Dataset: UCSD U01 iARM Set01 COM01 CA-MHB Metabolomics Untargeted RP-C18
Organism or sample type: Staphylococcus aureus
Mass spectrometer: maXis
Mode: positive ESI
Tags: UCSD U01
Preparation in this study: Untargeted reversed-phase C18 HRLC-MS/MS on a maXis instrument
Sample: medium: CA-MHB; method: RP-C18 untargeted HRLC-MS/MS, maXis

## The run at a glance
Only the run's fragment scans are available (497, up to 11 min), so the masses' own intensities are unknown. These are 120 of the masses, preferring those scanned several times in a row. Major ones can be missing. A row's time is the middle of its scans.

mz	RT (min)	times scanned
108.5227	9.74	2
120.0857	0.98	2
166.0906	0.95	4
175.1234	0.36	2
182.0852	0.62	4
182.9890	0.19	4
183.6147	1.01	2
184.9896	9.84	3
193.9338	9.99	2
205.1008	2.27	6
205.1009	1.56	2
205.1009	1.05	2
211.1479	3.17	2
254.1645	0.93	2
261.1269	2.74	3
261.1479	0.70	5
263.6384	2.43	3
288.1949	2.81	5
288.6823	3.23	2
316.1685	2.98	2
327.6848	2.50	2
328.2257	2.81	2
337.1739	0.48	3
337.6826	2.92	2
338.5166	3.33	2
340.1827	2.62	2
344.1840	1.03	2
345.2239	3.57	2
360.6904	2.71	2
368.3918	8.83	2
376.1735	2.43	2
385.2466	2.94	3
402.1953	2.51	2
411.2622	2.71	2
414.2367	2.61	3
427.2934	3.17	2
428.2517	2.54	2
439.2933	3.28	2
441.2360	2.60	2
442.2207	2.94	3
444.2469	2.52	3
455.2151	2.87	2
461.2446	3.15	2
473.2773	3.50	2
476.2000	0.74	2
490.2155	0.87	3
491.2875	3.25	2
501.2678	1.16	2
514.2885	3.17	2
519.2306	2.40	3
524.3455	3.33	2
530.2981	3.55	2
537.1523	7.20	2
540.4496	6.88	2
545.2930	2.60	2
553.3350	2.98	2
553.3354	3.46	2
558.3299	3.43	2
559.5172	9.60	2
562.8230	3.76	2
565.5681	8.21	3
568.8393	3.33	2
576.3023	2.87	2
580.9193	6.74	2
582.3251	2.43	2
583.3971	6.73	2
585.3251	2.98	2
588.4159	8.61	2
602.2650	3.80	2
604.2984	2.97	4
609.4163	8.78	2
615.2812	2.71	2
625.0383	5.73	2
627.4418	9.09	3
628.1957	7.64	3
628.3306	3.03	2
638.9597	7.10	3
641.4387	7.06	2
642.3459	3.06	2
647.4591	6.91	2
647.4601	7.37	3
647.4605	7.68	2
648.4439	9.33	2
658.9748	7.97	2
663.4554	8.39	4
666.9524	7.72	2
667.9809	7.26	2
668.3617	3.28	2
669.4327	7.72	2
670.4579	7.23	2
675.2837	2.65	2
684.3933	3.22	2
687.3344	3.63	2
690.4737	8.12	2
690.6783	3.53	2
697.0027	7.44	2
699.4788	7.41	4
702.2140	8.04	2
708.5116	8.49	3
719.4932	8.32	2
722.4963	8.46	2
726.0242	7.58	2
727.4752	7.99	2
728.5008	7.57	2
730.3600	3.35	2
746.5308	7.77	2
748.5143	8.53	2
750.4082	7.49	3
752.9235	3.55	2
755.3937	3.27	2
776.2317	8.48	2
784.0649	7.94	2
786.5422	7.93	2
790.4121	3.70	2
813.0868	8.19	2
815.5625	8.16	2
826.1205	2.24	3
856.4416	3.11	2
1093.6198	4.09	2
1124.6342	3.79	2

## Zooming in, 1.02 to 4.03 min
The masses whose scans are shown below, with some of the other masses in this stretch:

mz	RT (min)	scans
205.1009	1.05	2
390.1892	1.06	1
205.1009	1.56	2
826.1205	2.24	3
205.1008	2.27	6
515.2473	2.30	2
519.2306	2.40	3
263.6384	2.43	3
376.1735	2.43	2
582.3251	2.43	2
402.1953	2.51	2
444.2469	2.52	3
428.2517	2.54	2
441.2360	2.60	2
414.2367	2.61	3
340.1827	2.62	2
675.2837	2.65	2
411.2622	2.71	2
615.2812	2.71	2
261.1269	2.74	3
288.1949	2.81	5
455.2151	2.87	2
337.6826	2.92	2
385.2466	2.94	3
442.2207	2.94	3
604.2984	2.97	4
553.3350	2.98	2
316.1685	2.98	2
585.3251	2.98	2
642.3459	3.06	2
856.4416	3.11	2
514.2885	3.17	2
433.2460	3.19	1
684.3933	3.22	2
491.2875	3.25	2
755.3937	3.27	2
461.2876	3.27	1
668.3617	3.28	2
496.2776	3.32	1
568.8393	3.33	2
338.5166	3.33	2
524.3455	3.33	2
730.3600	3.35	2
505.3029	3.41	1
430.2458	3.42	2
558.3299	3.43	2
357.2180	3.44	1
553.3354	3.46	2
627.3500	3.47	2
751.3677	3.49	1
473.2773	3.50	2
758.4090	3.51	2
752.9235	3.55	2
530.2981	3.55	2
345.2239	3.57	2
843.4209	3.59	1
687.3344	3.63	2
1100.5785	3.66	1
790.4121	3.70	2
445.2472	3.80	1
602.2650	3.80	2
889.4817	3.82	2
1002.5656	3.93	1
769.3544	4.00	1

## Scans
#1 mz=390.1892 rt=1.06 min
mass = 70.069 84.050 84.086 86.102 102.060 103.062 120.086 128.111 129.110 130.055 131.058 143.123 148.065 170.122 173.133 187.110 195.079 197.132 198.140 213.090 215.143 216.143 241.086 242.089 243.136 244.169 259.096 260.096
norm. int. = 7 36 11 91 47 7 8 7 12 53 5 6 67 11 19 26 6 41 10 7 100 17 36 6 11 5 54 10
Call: The ion is C16H28N3O8+. This scan alone may not settle the call. Some main peaks are unassigned, so the spectrum may be mixed.

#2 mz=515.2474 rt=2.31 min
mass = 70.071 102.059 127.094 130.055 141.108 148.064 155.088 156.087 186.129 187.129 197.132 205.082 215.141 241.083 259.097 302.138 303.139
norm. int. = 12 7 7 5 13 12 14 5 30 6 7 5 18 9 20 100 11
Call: Likely formula C21H34N6O9 ([M+H]+, ion C21H35N6O9+). Class: Carboxylic acids and derivatives. This scan alone may not settle the call.
Chance of each structure for C21H34N6O9 [M+H]+:
CC(C)C(NC(=O)C(N)CC(N)=O)C(=O)N1CCCC1C(=O)NCC(=O)NC(CCC(=O)O)C(=O)O (in silico): 17%
other: 83%
Assigned peaks:
186.129 C13H16N+
187.129 C6H15N6O+
197.132 C15H17+
302.138 C17H20NO4+

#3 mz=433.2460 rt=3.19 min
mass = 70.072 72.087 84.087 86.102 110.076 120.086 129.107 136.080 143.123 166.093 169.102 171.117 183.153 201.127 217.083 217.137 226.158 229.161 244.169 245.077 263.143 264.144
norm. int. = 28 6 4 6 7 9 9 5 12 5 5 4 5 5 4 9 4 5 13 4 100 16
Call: Tentative composition C22H33N4O5+.
Chance of each structure for C22H32N4O5 [M+H]+:
CC(N)C(=O)NC(C(=O)N1CCCC1C(=O)NC(Cc1ccccc1)C(=O)O)C(C)C: 20%
other: 80%
Assigned peaks:
169.102 C13H13+
171.117 C13H15+
201.127 C14H17O+
217.083 C8H13N2O5+
226.158 C16H20N+
229.161 C16H21O+
244.169 C16H22NO+
263.143 C19H19O+

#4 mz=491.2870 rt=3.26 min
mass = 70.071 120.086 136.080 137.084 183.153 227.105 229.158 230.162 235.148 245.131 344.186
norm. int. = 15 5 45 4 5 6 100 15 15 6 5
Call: Likely formula C25H38N4O6 ([M+H]+, ion C25H39N4O6+). This scan alone may not settle the call.
Assigned peaks:
229.158 C16H21O+
235.148 C18H19+
245.131 C19H17+
344.186 C20H26NO4+

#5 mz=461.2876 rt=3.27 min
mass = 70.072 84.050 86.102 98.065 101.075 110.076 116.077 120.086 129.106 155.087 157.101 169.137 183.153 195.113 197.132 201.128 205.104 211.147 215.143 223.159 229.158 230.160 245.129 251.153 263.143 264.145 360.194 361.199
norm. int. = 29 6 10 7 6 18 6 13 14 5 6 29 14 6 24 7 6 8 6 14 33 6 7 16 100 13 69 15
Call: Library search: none. No confident formula.

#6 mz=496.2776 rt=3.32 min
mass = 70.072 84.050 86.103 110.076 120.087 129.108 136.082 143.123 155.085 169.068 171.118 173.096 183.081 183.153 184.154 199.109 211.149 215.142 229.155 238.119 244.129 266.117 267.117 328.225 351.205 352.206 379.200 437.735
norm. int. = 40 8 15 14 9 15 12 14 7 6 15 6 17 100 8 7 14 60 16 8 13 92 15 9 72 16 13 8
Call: Likely formula C23H37N5O7 ([M+H]+, ion C23H38N5O7+). This scan alone may not settle the call.
Assigned peaks:
155.085 C12H11+
171.118 C13H15+
173.096 C12H13O+
183.081 C13H11O+
199.109 C9H15N2O3+
211.149 C16H19+
229.155 C11H21N2O3+
238.119 C11H16N3O3+
244.129 C10H18N3O4+
266.117 C17H16NO2+

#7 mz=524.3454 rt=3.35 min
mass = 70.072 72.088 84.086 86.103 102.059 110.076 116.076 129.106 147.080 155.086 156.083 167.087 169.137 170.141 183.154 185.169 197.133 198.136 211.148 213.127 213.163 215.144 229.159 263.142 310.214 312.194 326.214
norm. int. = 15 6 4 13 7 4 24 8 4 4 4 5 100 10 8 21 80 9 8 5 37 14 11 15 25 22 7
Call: Likely formula C26H45N5O6 ([M+H]+, ion C26H46N5O6+).
Chance of each structure for C26H45N5O6 [M+H]+:
CC(C)CC(NC(=O)C(N)C(C)C)C(=O)N1CCCC1C(=O)NC(C(=O)N1CCCC1C(=O)O)C(C)C: 45%
CCC(C)C(NC(=O)C(N)C(C)C)C(=O)N1CCCC1C(=O)NC(C(=O)N1CCCC1C(=O)O)C(C)C (in silico): 5%
other: 50%
Assigned peaks:
147.080 C10H11O+
155.086 C12H11+
197.133 C15H17+
211.148 C16H19+
213.127 C15H17O+
213.163 C16H21+
215.144 C15H19O+
229.159 C16H21O+

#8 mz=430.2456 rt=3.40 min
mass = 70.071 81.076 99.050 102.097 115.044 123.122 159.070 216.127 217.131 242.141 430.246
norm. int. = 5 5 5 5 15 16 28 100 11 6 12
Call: The ion is C21H36NO8+. This scan alone may not settle the call. Some main peaks are unassigned, so the spectrum may be mixed.

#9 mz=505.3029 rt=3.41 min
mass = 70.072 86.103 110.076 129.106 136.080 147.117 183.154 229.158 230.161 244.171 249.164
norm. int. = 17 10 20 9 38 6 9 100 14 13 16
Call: Likely formula C26H40N4O6 ([M+H]+, ion C26H41N4O6+).
Assigned peaks:
147.117 C11H15+
229.158 C16H21O+
244.171 C16H22NO+
249.164 C19H21+

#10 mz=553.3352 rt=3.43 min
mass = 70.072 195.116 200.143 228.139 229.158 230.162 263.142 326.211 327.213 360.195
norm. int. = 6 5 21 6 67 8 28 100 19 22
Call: Tentatively CCC(C)C(NC(=O)C(N)CC(N)=O)C(=O)N1CCCC1C(=O)N1CCCC1C(=O)NC(CC(C)C)C(=O)O or a related isomer (C26H44N6O7, [M+H]+). Class: Polypeptides.
Chance of each structure for C26H44N6O7 [M+H]+:
CCC(C)C(NC(=O)C(N)CC(N)=O)C(=O)N1CCCC1C(=O)N1CCCC1C(=O)NC(CC(C)C)C(=O)O: 36%
CCC(C)C(NC(=O)C1CCCN1C(=O)C1CCCN1C(=O)C(NC(=O)C(N)CC(N)=O)C(C)CC)C(=O)O (in silico): 5%
CC(C)CC(NC(=O)C1CCCN1C(=O)C1CCCN1C(=O)C(NC(=O)C(N)CCC(N)=O)C(C)C)C(=O)O (in silico): 3%
other: 56%
Assigned peaks:
195.116 C15H15+
200.143 C14H18N+
228.139 C15H18NO+
229.158 C16H21O+
326.211 C21H28NO2+

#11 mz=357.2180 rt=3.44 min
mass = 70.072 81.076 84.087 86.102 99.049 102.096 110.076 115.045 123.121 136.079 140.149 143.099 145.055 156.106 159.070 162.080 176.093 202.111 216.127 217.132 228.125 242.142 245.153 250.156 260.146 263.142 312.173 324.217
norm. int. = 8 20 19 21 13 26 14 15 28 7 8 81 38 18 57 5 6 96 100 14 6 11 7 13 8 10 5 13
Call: Reads as magnesium adduct ion (MgC17H34N2O2Cl+).

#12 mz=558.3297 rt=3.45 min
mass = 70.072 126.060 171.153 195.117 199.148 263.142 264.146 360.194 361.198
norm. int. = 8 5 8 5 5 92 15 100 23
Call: Likely CC(C)C(N)C(=O)NC(C(=O)N1CCCC1C(=O)N1CCCC1C(=O)NC(Cc1ccccc1)C(=O)O)C(C)C or a close isomer (C29H43N5O6, [M+H]+). Class: Polypeptides.
Assigned peaks:
195.117 C15H15+
199.148 C15H19+
263.142 C19H19O+
360.194 C19H26N3O4+

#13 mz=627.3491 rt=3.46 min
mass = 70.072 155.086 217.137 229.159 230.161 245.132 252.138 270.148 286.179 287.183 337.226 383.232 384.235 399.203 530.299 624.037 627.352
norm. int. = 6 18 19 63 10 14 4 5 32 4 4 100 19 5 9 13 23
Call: Likely Isoleucine, L-prolyl-phenylalanyl-prolylglycyl-prolyl-, CCC(C)C(NC(=O)C1CCCN1C(=O)CNC(=O)C1CCCN1C(=O)C(Cc1ccccc1)NC(=O)C1CCCN1)C(=O)O or a close isomer (C32H46N6O7, [M+H]+). Class: Polypeptides.
Assigned peaks:
155.086 C12H11+
229.159 C16H21O+
245.132 C19H17+
252.138 C17H18NO+
270.148 C17H20NO2+
286.179 C18H24NO2+
399.203 C21H27N4O4+
530.299 C27H40N5O6+
627.352 C32H47N6O7+ (precursor)

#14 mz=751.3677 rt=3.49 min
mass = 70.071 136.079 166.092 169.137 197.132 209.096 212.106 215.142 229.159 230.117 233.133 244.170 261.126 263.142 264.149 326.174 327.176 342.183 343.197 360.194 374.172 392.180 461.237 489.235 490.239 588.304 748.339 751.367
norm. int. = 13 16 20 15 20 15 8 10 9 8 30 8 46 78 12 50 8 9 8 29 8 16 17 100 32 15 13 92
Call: Likely CC(C)C(NC(=O)C1CCCN1C(=O)C(N)Cc1ccc(O)cc1)C(=O)NC(CCC(=O)O)C(=O)N1CCCC1C(=O)NC(Cc1ccccc1)C(=O)O or a close isomer (C38H50N6O10, [M+H]+). Class: Carboxylic acids and derivatives.
Assigned peaks:
197.132 C15H17+
209.096 C15H13O+
212.106 C14H14NO+
215.142 C15H19O+
229.159 C16H21O+
230.117 C14H16NO2+
233.133 C18H17+
244.170 C16H22NO+
261.126 C19H17O+
263.142 C19H19O+
264.149 C17H18N3+
374.172 C19H24N3O5+
751.367 C38H51N6O10+ (precursor)

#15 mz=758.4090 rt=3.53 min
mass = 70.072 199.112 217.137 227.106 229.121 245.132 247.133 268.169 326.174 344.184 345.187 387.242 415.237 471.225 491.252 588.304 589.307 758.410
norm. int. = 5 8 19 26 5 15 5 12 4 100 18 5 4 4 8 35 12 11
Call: Likely formula C37H55N7O10 ([M+H]+, ion C37H56N7O10+). Class: Carboxylic acids and derivatives.
Chance of each structure for C37H55N7O10 [M+H]+:
CC(NC(=O)C(N)C(C)C)C(=O)N1CCCC1C(=O)NC(Cc1ccccc1)C(=O)N1CCCC1C(=O)NC(CCC(=O)O)C(=O)NC(C(=O)O)C(C)C (in silico): 22%
other: 78%
Assigned peaks:
199.112 C14H15O+
227.106 C15H15O2+
245.132 C19H17+
247.133 C15H19O3+
268.169 C18H22NO+
758.410 C37H56N7O10+ (precursor)

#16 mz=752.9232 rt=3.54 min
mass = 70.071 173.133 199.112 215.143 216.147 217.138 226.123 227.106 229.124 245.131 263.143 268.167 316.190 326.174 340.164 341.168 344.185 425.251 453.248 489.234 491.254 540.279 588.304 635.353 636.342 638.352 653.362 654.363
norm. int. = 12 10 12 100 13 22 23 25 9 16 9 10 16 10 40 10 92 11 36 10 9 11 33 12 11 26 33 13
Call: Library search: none. No confident formula.

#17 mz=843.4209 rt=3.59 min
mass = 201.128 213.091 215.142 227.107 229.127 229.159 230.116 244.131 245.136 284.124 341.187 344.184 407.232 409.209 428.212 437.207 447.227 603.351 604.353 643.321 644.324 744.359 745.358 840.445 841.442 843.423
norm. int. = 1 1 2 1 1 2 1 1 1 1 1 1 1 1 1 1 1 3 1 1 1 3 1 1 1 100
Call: Likely formula C38H60N8O12 ([M+Na]+, ion C38H60N8NaO12+). Another ion of the same compound would help confirm this.
Assigned peaks:
201.128 C14H17O+
213.091 C14H13O2+
227.107 C15H15O2+
229.159 C16H21O+
843.423 C38H60N8NaO12+ (precursor)

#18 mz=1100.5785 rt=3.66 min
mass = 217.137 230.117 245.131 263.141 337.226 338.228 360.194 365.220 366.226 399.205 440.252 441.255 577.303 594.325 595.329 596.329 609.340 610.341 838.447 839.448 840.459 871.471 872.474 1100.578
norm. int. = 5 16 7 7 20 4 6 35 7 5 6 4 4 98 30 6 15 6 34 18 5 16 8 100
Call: The ion is C55H78N11O13+. Class: Carboxylic acids and derivatives.
Assigned peaks:
263.141 C14H19N2O3+
1100.578 C55H78N11O13+ (precursor)

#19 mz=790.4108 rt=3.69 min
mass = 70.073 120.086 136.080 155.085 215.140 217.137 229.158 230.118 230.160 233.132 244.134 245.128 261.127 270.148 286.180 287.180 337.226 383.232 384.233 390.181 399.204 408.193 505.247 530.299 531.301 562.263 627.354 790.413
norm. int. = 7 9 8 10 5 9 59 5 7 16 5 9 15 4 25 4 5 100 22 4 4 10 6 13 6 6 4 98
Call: Likely CCC(C)C(NC(=O)C1CCCN1C(=O)CNC(=O)C1CCCN1C(=O)C(Cc1ccccc1)NC(=O)C1CCCN1C(=O)C(N)Cc1ccc(O)cc1)C(=O)O or a close isomer (C41H55N7O9, [M+H]+).
Assigned peaks:
155.085 C12H11+
215.140 C10H19N2O3+
229.158 C16H21O+
230.118 C14H16NO2+
233.132 C18H17+
244.134 C15H18NO2+
245.128 C14H17N2O2+
261.127 C19H17O+
390.181 C23H24N3O3+
790.413 C41H56N7O9+ (precursor)

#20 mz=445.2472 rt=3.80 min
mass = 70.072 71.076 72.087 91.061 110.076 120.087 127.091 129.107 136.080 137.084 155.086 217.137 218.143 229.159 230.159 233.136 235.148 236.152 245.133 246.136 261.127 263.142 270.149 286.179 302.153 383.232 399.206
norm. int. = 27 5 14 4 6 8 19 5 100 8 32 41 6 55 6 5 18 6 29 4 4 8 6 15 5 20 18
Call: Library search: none. No confident formula. Losses from the precursor: C2H6O to 399.206.

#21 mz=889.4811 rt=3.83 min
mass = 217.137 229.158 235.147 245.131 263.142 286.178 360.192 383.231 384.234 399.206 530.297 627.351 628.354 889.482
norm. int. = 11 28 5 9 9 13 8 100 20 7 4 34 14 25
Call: Tentatively CCC(C)C(NC(=O)C1CCCN1C(=O)CNC(=O)C1CCCN1C(=O)C(Cc1ccccc1)NC(=O)C1CCCN1C(=O)C(Cc1ccc(O)cc1)NC(=O)C(N)C(C)C)C(=O)O or a related isomer (C46H64N8O10, [M+H]+). Class: Carboxylic acids and derivatives.
Chance of each structure for C46H64N8O10 [M+H]+:
CCC(C)C(NC(=O)C1CCCN1C(=O)CNC(=O)C1CCCN1C(=O)C(Cc1ccccc1)NC(=O)C1CCCN1C(=O)C(Cc1ccc(O)cc1)NC(=O)C(N)C(C)C)C(=O)O: 38%
other: 62%
Assigned peaks:
229.158 C16H21O+
235.147 C18H19+
263.142 C19H19O+
889.482 C46H65N8O10+ (precursor)

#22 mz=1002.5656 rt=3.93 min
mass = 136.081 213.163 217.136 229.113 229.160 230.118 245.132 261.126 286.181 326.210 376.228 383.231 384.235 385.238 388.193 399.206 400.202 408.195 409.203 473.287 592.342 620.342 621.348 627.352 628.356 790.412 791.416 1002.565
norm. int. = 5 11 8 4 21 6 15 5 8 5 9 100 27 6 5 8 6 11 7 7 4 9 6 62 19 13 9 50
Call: Likely formula C52H75N9O11 ([M+H]+, ion C52H76N9O11+).
Assigned peaks:
213.163 C16H21+
229.160 C16H21O+
230.118 C14H16NO2+
286.181 C18H24NO2+
1002.565 C52H76N9O11+ (precursor)

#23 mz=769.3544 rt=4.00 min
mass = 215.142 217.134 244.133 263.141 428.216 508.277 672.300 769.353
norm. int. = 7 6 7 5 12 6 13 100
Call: Likely formula C39H50N6O9 ([M+Na]+, ion C39H50N6NaO9+). Class: Polypeptides. Another ion of the same compound would help confirm this.
Assigned peaks:
217.134 C13H17N2O+
769.353 C39H50N6NaO9+ (precursor)

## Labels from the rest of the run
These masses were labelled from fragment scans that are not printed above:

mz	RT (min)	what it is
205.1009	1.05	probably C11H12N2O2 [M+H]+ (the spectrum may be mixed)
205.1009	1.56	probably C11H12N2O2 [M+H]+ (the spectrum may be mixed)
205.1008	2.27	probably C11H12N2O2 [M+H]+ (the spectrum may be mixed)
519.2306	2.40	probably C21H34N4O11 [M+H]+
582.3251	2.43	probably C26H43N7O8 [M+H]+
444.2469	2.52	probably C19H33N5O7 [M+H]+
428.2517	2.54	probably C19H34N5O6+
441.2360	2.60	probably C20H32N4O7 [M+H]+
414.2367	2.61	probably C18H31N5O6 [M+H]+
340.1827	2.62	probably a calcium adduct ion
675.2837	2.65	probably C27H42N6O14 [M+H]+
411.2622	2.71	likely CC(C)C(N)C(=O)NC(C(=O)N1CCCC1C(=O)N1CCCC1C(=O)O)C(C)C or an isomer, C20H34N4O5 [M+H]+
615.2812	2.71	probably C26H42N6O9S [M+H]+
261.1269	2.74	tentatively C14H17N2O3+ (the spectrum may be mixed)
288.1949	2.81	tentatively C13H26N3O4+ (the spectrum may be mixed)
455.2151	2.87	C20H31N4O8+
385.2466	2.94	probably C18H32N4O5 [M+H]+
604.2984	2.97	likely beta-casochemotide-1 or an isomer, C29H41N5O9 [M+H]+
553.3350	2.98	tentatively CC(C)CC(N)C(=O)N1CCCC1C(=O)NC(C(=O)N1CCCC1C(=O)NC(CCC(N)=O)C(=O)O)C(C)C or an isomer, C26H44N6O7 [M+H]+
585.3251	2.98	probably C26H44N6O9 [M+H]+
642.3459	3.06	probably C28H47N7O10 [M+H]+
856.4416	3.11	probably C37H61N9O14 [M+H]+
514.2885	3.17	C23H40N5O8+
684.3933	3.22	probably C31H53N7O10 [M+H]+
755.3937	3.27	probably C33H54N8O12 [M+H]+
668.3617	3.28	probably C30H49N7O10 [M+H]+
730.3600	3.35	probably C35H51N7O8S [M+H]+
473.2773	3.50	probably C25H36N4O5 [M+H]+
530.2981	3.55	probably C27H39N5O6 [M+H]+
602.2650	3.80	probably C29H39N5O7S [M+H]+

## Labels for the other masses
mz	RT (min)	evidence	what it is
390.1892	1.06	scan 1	probably C16H28N3O8+ (the spectrum may be mixed)
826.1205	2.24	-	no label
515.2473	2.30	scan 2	probably C21H34N6O9 [M+H]+
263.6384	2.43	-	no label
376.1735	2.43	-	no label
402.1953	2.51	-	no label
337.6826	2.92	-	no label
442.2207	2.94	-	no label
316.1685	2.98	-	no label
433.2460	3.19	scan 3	tentatively C22H33N4O5+
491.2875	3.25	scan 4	probably C25H38N4O6 [M+H]+
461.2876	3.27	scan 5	no label
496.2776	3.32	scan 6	probably C23H37N5O7 [M+H]+
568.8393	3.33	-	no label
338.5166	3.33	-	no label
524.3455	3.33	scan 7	probably C26H45N5O6 [M+H]+
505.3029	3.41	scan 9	probably C26H40N4O6 [M+H]+
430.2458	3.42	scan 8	probably C21H36NO8+ (the spectrum may be mixed)
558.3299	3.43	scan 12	likely CC(C)C(N)C(=O)NC(C(=O)N1CCCC1C(=O)N1CCCC1C(=O)NC(Cc1ccccc1)C(=O)O)C(C)C or an isomer, C29H43N5O6 [M+H]+
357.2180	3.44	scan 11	probably a magnesium adduct ion
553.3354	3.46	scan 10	tentatively CCC(C)C(NC(=O)C(N)CC(N)=O)C(=O)N1CCCC1C(=O)N1CCCC1C(=O)NC(CC(C)C)C(=O)O or an isomer, C26H44N6O7 [M+H]+
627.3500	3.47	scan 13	likely Isoleucine, L-prolyl-phenylalanyl-prolylglycyl-prolyl- or an isomer, C32H46N6O7 [M+H]+
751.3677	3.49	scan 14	likely CC(C)C(NC(=O)C1CCCN1C(=O)C(N)Cc1ccc(O)cc1)C(=O)NC(CCC(=O)O)C(=O)N1CCCC1C(=O)NC(Cc1ccccc1)C(=O)O or an isomer, C38H50N6O10 [M+H]+
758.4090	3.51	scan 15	probably C37H55N7O10 [M+H]+
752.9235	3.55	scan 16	no label
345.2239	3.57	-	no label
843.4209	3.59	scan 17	probably C38H60N8O12 [M+Na]+
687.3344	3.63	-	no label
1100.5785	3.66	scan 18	C55H78N11O13+
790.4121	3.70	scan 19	likely CCC(C)C(NC(=O)C1CCCN1C(=O)CNC(=O)C1CCCN1C(=O)C(Cc1ccccc1)NC(=O)C1CCCN1C(=O)C(N)Cc1ccc(O)cc1)C(=O)O or an isomer, C41H55N7O9 [M+H]+
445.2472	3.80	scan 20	no label
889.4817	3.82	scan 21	tentatively CCC(C)C(NC(=O)C1CCCN1C(=O)CNC(=O)C1CCCN1C(=O)C(Cc1ccccc1)NC(=O)C1CCCN1C(=O)C(Cc1ccc(O)cc1)NC(=O)C(N)C(C)C)C(=O)O or an isomer, C46H64N8O10 [M+H]+
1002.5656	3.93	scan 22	probably C52H75N9O11 [M+H]+
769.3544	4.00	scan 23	probably C39H50N6O9 [M+Na]+